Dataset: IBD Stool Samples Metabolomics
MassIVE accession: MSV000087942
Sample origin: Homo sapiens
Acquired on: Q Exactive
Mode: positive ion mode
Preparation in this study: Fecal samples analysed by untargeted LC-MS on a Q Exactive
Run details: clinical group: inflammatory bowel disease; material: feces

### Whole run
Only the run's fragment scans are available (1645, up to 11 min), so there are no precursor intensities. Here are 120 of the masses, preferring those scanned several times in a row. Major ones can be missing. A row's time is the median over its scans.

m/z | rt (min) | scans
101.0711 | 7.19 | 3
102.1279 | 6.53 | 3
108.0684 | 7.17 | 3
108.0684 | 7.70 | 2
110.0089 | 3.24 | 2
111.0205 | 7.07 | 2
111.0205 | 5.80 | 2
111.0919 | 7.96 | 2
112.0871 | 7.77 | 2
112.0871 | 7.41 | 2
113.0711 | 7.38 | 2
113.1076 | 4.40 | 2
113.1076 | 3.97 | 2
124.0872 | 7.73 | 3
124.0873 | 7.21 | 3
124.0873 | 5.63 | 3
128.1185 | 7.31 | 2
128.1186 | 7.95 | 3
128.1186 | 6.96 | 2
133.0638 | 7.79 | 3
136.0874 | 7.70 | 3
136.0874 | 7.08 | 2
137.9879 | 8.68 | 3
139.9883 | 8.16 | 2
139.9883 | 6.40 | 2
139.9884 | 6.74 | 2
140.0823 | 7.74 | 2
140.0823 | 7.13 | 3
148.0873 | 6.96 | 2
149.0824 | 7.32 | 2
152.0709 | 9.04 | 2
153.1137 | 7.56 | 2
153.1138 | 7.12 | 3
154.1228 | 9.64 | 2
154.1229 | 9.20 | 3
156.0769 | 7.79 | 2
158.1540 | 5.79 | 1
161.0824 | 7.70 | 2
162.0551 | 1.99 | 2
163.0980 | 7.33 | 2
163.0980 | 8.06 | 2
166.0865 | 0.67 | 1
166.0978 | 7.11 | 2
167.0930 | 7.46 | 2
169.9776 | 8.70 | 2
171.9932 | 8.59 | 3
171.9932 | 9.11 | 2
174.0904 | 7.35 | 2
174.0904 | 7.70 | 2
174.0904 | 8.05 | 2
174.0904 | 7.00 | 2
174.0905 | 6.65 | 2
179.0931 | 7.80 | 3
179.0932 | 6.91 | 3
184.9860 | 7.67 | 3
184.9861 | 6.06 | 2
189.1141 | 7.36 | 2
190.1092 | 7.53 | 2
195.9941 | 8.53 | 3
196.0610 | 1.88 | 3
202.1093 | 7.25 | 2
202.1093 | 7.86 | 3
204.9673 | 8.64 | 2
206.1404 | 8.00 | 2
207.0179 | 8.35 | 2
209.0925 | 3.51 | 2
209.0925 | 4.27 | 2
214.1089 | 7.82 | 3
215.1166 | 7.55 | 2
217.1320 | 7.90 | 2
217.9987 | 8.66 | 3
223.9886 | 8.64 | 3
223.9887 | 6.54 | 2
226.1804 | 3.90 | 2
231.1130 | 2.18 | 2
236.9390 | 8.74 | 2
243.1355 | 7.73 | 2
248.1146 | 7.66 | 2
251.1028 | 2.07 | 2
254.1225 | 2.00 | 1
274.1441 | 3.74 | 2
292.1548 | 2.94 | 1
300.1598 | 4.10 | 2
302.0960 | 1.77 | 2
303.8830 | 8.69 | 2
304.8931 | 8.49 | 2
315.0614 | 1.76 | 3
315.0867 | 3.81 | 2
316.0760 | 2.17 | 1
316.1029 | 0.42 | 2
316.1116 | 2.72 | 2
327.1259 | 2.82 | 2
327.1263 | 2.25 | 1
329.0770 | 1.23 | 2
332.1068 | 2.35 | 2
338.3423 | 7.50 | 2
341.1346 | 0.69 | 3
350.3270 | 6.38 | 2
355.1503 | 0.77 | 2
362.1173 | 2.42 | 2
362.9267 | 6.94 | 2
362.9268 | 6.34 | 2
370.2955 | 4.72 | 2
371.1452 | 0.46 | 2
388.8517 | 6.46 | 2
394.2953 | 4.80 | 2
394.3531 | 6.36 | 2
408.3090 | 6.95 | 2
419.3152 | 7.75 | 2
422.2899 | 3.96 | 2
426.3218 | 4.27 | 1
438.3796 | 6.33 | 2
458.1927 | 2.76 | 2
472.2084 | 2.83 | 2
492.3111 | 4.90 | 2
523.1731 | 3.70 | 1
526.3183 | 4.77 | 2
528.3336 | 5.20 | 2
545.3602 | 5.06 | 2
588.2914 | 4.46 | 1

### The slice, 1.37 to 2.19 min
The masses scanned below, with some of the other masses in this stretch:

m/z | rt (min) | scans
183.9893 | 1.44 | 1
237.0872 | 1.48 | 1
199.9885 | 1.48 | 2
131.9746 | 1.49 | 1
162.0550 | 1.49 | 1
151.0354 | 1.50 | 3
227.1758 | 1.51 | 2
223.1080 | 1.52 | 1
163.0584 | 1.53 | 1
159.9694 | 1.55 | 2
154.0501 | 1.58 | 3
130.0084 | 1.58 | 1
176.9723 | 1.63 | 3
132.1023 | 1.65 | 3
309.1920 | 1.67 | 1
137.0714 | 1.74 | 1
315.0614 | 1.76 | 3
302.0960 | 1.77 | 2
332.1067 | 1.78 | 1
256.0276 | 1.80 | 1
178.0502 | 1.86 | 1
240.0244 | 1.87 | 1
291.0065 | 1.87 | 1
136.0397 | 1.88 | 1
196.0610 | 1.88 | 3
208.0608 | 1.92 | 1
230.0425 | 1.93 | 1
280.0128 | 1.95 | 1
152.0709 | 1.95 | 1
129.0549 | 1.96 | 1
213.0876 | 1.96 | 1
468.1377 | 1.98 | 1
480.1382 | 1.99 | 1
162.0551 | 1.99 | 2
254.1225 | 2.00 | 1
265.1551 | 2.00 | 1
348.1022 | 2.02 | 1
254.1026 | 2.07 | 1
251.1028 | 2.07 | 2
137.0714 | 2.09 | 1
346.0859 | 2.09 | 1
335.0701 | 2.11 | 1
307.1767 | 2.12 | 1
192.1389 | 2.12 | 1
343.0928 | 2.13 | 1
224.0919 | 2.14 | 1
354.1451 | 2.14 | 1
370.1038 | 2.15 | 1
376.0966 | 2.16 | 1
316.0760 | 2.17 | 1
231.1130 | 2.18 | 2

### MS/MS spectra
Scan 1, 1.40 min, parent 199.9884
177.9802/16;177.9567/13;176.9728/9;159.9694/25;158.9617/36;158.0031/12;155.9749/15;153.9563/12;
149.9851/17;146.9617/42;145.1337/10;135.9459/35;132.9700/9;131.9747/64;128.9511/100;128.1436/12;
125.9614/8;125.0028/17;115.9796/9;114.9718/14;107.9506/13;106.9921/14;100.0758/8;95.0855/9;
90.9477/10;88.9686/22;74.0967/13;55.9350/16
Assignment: Reads as inorganic or metal-containing ion.

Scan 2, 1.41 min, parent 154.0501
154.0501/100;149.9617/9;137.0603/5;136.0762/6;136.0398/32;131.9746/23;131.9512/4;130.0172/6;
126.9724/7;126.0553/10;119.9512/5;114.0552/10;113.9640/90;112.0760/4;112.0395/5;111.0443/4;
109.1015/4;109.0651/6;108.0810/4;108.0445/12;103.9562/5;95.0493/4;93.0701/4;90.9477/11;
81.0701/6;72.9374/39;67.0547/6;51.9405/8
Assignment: C7H8NO3+; most likely C7H7NO3 as [M+H]+. No structure assigned.

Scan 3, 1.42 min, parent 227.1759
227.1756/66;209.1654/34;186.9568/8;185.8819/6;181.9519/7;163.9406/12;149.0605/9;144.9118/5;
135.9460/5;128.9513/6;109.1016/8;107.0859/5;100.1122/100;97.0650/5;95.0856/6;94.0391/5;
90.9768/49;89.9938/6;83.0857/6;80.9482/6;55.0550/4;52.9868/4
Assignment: Ion formula probably C12H23N2O2+.
Candidates for C12H22N2O2 [M+H]+, with the chance of each:
1,8-diazacyclotetradecane-2,7-dione, O=C1CCCCC(=O)NCCCCCCN1, p=0.24
none of these, p=0.76
Assigned peaks:
227.1756 C12H23N2O2+ (precursor)
209.1654 C12H21N2O+ (H2O lost)
109.1016 C8H13+
107.0859 C8H11+
100.1122 C6H14N+
97.0650 C6H9O+
95.0856 C7H11+
83.0857 C6H11+
55.0550 C4H7+

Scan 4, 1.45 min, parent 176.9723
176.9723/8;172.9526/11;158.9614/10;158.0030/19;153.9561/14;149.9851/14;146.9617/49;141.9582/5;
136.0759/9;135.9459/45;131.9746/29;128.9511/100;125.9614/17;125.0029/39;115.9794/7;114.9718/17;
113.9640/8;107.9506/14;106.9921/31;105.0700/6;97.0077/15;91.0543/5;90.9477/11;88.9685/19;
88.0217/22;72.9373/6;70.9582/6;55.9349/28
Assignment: Reads as inorganic or metal-containing ion.

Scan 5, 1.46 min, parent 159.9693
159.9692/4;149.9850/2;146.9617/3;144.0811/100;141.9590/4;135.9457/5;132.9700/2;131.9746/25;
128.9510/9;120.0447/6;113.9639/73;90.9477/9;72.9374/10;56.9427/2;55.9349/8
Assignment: Reads as inorganic or metal-containing ion.

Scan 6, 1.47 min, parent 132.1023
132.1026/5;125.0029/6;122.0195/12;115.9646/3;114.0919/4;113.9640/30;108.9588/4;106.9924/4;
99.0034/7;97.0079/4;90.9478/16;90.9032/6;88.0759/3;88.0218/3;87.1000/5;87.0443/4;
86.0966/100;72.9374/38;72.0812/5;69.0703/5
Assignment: C6H14NO2+; most likely C6H13NO2 as [M+H]+. No structure assigned. Likely class: Carboxylic acids and derivatives.
Candidates for C6H13NO2 [M+H]+, with the chance of each:
Leucine, CC(C)CC(N)C(=O)O, p=0.29
Isoleucine, CCC(C)C(N)C(=O)O, p=0.12
Norleucine, CCCCC(N)C(=O)O, p=0.05
none of these, p=0.54
Assigned peaks:
132.1026 C6H14NO2+ (precursor)
114.0919 C6H12NO+ (H2O lost)
87.0443 C4H7O2+ (C2H7N lost)
86.0966 C5H12N+ (CH2O2 lost)
72.0812 C4H10N+ (C2H4O2 lost)
69.0703 C5H9+ (CH5NO2 lost)

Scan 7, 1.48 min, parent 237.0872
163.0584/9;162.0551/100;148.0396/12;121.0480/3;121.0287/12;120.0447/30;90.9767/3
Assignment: Likely 2-[(4-acetamidobenzoyl)amino]acetic acid, CC(=O)Nc1ccc(C(=O)NCC(=O)O)cc1 (C11H12N2O4, [M+H]+). Likely class: Benzene and substituted derivatives.
Candidates for C11H12N2O4 [M+H]+, with the chance of each:
2-[(4-acetamidobenzoyl)amino]acetic acid, CC(=O)Nc1ccc(C(=O)NCC(=O)O)cc1, p=0.71
none of these, p=0.29
Assigned peaks:
162.0551 C9H8NO2+ (piece *C(=O)c1ccc(NC(C)=O)cc1)
148.0396 C8H6NO2+ (C3H7NO2 lost)
121.0287 C7H5O2+
120.0447 C7H6NO+

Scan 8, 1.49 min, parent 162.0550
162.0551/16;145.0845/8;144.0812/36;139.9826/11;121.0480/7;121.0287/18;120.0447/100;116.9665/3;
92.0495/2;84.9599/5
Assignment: Composition C9H8NO2+; not identified further. May be an in-source fragment.
Assigned peaks:
162.0551 C9H8NO2+ (precursor)
121.0287 C7H5O2+ (C2H3N lost)
120.0447 C7H6NO+ (C2H2O lost)

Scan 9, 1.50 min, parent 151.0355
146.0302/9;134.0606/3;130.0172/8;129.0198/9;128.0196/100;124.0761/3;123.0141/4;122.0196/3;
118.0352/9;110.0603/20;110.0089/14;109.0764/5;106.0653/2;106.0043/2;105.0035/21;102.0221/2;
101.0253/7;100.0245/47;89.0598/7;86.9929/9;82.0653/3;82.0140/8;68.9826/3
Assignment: Probably not a sample metabolite as such: magnesium adduct ion, MgC5H7N2O2+.

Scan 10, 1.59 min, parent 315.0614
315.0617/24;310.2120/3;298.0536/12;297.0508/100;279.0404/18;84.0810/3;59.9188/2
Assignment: C15H11N2O6+; most likely C15H10N2O6 as [M+H]+. No structure assigned.
Assigned peaks:
315.0617 C15H11N2O6+ (precursor)
297.0508 C15H9N2O5+ (H2O lost)

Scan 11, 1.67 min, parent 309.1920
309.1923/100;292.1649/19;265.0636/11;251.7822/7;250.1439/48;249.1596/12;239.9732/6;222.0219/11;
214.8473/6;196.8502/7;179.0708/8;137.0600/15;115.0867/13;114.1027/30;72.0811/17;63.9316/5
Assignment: C15H25N4O3+; most likely C15H24N4O3 as [M+H]+. No structure assigned.
Candidates for C15H24N4O3 [M+H]+, with the chance of each:
COc1cc(CCC(=O)NCCCCNC(=N)N)ccc1O (in silico), p=0.13
COc1ccc(CCC(=O)NCCCCNC(=N)N)cc1O (in silico), p=0.07
none of these, p=0.80
Assigned peaks:
309.1923 C15H25N4O3+ (precursor)
250.1439 C14H20NO3+ (CH5N3 lost)
249.1596 C14H21N2O2+ (CH4N2O lost)
179.0708 C10H11O3+
137.0600 C8H9O2+
115.0867 C5H11N2O+
114.1027 C5H12N3+
72.0811 C4H10N+

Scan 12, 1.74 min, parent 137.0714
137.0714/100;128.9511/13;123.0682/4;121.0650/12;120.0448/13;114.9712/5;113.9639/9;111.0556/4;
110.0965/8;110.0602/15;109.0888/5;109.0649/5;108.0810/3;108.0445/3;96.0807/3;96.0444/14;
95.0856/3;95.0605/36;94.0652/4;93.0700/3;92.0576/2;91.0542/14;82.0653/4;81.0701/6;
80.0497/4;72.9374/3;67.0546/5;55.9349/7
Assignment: Composition C7H9N2O+; not identified further.
Assigned peaks:
137.0714 C7H9N2O+ (precursor)
120.0448 C7H6NO+ (NH3 lost)
111.0556 C5H7N2O+ (C2H2 lost)
110.0602 C6H8NO+ (HCN lost)
108.0445 C6H6NO+ (CH3N lost)
96.0444 C5H6NO+ (C2H3N lost)
95.0605 C5H7N2+ (C2H2O lost)
94.0652 C6H8N+ (HNCO lost)
82.0653 C5H8N+ (C2HNO lost)
81.0701 C6H9+ (CN2O lost)
80.0497 C5H6N+ (C2H3NO lost)
67.0546 C5H7+ (C2H2N2O lost)

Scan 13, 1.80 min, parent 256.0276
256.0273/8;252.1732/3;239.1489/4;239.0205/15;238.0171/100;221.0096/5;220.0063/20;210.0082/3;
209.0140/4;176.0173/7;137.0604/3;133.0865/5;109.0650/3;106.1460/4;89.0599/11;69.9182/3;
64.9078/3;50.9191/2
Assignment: Ion formula probably C10H10NO5S+.
Assigned peaks:
256.0273 C10H10NO5S+ (precursor)
238.0171 C10H8NO4S+ (H2O lost)
220.0063 C10H6NO3S+ (2 H2O lost)
176.0173 C9H6NOS+ (CH4O4 lost)

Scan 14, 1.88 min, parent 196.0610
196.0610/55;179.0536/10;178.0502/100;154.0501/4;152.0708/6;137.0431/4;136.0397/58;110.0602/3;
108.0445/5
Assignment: C9H10NO4+; most likely C9H9NO4 as [M+H]+. No structure assigned.
Assigned peaks:
196.0610 C9H10NO4+ (precursor)
178.0502 C9H8NO3+ (H2O lost)
152.0708 C8H10NO2+ (CO2 lost)
136.0397 C7H6NO2+ (C2H4O2 lost)
108.0445 C6H6NO+ (C3H4O3 lost)

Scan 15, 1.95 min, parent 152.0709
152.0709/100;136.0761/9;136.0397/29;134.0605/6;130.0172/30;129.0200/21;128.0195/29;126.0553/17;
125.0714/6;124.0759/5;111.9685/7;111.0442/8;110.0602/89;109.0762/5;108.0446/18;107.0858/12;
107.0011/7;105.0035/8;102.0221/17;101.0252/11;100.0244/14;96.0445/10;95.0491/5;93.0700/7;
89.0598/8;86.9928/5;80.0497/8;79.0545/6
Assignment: C8H10NO2+; most likely C8H9NO2 as [M+H]+. No structure assigned.
Candidates for C8H9NO2 [M+H]+, with the chance of each:
Acetaminophen, CC(=O)Nc1ccc(O)cc1, p=0.14
1-(5-amino-2-hydroxyphenyl)ethanone, CC(=O)c1cc(N)ccc1O, p=0.04
none of these, p=0.82
Assigned peaks:
152.0709 C8H10NO2+ (precursor)
136.0397 C7H6NO2+ (CH4 lost)
134.0605 C8H8NO+ (H2O lost)
126.0553 C6H8NO2+ (C2H2 lost)
124.0759 C7H10NO+ (CO lost)
111.0442 C6H7O2+ (C2H3N lost)
110.0602 C6H8NO+ (C2H2O lost)
108.0446 C6H6NO+ (C2H4O lost)
96.0445 C5H6NO+ (C3H4O lost)
95.0491 C6H7O+ (C2H3NO lost)
93.0700 C7H9+ (CHNO2 lost)
80.0497 C5H6N+ (C3H4O2 lost)
79.0545 C6H7+ (C2H3NO2 lost)

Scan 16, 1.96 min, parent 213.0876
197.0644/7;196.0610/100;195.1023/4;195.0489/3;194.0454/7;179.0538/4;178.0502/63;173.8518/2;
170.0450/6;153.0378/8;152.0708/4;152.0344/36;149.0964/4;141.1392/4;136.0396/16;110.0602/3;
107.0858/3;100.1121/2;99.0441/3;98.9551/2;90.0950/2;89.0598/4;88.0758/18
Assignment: Elutes with scan 14, and together they fit one molecule, C9H9NO4, as [M+H]+ there and [M+NH4]+ here. Likely N-Acetyl Mesalazine, CC(=O)Nc1ccc(O)c(C(=O)O)c1 (C9H9NO4, [M+NH4]+). Likely class: Benzene and substituted derivatives.
Candidates for C9H9NO4 [M+NH4]+, with the chance of each:
N-Acetyl Mesalazine, CC(=O)Nc1ccc(O)c(C(=O)O)c1, p=0.84
5-acetyl-2-amino-4-hydroxybenzoic acid, CC(=O)c1cc(C(=O)O)c(N)cc1O, p=0.03
none of these, p=0.13
Assigned peaks:
196.0610 C9H10NO4+ (NH3 lost)
178.0502 C9H8NO3+ (H2O + NH3 lost)
170.0450 C7H8NO4+ (C2H5N lost)
152.0708 C8H10NO2+ (piece *c1cc(NC(C)=O)ccc1O)
152.0344 C7H6NO3+ (piece *Nc1ccc(O)c(C(=O)O)c1)
136.0396 C7H6NO2+ (C2H7NO2 lost)
88.0758 C4H10NO+

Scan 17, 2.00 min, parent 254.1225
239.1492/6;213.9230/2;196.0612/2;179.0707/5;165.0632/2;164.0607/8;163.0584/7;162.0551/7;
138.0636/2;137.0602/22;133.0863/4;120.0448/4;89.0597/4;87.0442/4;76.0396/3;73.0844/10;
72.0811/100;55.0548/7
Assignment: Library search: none. Formula: undetermined. Small ions: 137.0602 C8H9O2+, 72.0811 C4H10N+, 55.0548 C4H7+.

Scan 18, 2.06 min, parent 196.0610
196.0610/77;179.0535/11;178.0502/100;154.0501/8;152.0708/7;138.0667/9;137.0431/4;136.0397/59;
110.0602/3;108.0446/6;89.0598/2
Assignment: Elutes with scan 16, and together they fit one molecule, C9H9NO4, as [M+NH4]+ there and [M+H]+ here. That would make the ion C9H10NO4+.
Assigned peaks:
196.0610 C9H10NO4+ (precursor)
178.0502 C9H8NO3+ (H2O lost)
154.0501 C7H8NO3+ (C2H2O lost)
152.0708 C8H10NO2+ (CO2 lost)
136.0397 C7H6NO2+ (C2H4O2 lost)
108.0446 C6H6NO+ (C3H4O3 lost)

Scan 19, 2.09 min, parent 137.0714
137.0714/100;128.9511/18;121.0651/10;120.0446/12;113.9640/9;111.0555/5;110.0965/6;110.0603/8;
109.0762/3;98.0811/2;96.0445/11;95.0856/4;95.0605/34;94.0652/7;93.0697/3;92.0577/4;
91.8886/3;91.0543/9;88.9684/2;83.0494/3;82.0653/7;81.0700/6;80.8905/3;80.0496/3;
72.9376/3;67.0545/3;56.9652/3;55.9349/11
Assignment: Composition C7H9N2O+; not identified further.
Assigned peaks:
137.0714 C7H9N2O+ (precursor)
120.0446 C7H6NO+ (NH3 lost)
111.0555 C5H7N2O+ (C2H2 lost)
110.0603 C6H8NO+ (HCN lost)
109.0762 C6H9N2+ (CO lost)
96.0445 C5H6NO+ (C2H3N lost)
95.0605 C5H7N2+ (C2H2O lost)
94.0652 C6H8N+ (HNCO lost)
83.0494 C5H7O+ (C2H2N2 lost)
82.0653 C5H8N+ (C2HNO lost)
81.0700 C6H9+ (CN2O lost)
80.0496 C5H6N+ (C2H3NO lost)
67.0545 C5H7+ (C2H2N2O lost)

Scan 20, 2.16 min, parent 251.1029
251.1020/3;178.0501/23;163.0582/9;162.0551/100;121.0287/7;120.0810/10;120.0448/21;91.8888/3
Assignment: C12H15N2O4+; most likely C12H14N2O4 as [M+H]+. No structure assigned.
Candidates for C12H14N2O4 [M+H]+, with the chance of each:
3-[(4-acetamidobenzoyl)amino]propanoic acid, CC(=O)Nc1ccc(C(=O)NCCC(=O)O)cc1, p=0.14
methyl 2-[(4-acetamidophenyl)formamido]acetate, COC(=O)CNC(=O)c1ccc(NC(C)=O)cc1, p=0.09
none of these, p=0.77
Assigned peaks:
251.1020 C12H15N2O4+ (precursor)
178.0501 C9H8NO3+ (C3H7NO lost)
162.0551 C9H8NO2+ (C3H7NO2 lost)
121.0287 C7H5O2+
120.0810 C8H10N+
120.0448 C7H6NO+

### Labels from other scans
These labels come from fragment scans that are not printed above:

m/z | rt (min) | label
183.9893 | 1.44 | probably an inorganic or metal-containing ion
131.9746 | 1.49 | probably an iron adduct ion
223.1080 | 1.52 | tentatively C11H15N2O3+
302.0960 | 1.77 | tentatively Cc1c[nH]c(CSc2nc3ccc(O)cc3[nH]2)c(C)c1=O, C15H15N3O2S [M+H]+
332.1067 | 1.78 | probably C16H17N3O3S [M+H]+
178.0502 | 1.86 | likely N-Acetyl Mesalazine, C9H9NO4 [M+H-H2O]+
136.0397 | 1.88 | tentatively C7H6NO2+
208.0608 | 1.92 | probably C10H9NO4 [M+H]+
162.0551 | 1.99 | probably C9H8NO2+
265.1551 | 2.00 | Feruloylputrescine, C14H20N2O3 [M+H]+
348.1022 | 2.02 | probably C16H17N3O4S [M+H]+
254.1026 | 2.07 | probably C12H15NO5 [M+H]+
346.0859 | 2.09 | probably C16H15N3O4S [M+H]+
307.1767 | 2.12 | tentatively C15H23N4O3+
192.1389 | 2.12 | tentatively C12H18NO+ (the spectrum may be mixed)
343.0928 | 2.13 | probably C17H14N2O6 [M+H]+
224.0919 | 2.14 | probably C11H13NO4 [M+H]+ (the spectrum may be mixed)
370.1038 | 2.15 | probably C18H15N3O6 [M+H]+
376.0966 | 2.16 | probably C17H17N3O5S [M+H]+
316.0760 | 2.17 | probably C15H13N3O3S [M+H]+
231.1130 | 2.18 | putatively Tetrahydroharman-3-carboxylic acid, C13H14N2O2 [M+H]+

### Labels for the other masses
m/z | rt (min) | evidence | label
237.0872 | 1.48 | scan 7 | likely 2-[(4-acetamidobenzoyl)amino]acetic acid, C11H12N2O4 [M+H]+
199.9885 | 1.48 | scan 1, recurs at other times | probably an inorganic or metal-containing ion (perhaps background, or a peak's tail)
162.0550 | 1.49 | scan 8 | probably C9H8NO2+
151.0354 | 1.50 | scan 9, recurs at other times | probably a magnesium adduct ion (perhaps background, or a peak's tail)
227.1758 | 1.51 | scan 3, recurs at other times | tentatively C12H23N2O2+ (perhaps background, or a peak's tail)
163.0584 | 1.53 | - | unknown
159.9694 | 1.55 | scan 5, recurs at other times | probably an inorganic or metal-containing ion (perhaps background, or a peak's tail)
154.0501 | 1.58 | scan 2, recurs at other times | probably C7H7NO3 [M+H]+ (perhaps background, or a peak's tail)
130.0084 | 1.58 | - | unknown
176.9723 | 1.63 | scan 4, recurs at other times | probably an inorganic or metal-containing ion (perhaps background, or a peak's tail)
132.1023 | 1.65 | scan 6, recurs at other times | probably C6H13NO2 [M+H]+ (perhaps background, or a peak's tail)
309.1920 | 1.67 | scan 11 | probably C15H24N4O3 [M+H]+
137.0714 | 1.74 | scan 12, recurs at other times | C7H9N2O+ (perhaps background, or a peak's tail)
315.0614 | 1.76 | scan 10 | probably C15H10N2O6 [M+H]+
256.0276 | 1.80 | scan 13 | tentatively C10H10NO5S+
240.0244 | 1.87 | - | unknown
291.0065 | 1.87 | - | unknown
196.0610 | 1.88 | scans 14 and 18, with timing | probably [M+H]+ of the molecule that gives 213.0876 (likely N-Acetyl Mesalazine)
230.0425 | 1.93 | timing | probably [M+Na]+ of the molecule that gives 208.0608 (C10H9NO4)
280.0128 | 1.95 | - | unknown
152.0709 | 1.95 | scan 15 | probably C8H9NO2 [M+H]+
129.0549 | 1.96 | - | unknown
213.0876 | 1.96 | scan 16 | likely N-Acetyl Mesalazine, C9H9NO4 [M+NH4]+
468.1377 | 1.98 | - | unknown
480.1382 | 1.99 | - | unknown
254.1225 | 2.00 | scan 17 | unknown
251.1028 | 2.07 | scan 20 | probably C12H14N2O4 [M+H]+
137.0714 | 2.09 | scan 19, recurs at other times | C7H9N2O+ (perhaps background, or a peak's tail)
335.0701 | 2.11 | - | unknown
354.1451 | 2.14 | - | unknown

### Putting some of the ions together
- At 1.92 min, 2 masses probably come from one molecule, C10H9NO4: 208.0608 [M+H]+ and 230.0425 [M+Na]+.
- At 1.96 min, 2 masses probably come from one molecule, likely N-Acetyl Mesalazine (C9H9NO4): 213.0876 [M+NH4]+ and 196.0610 [M+H]+.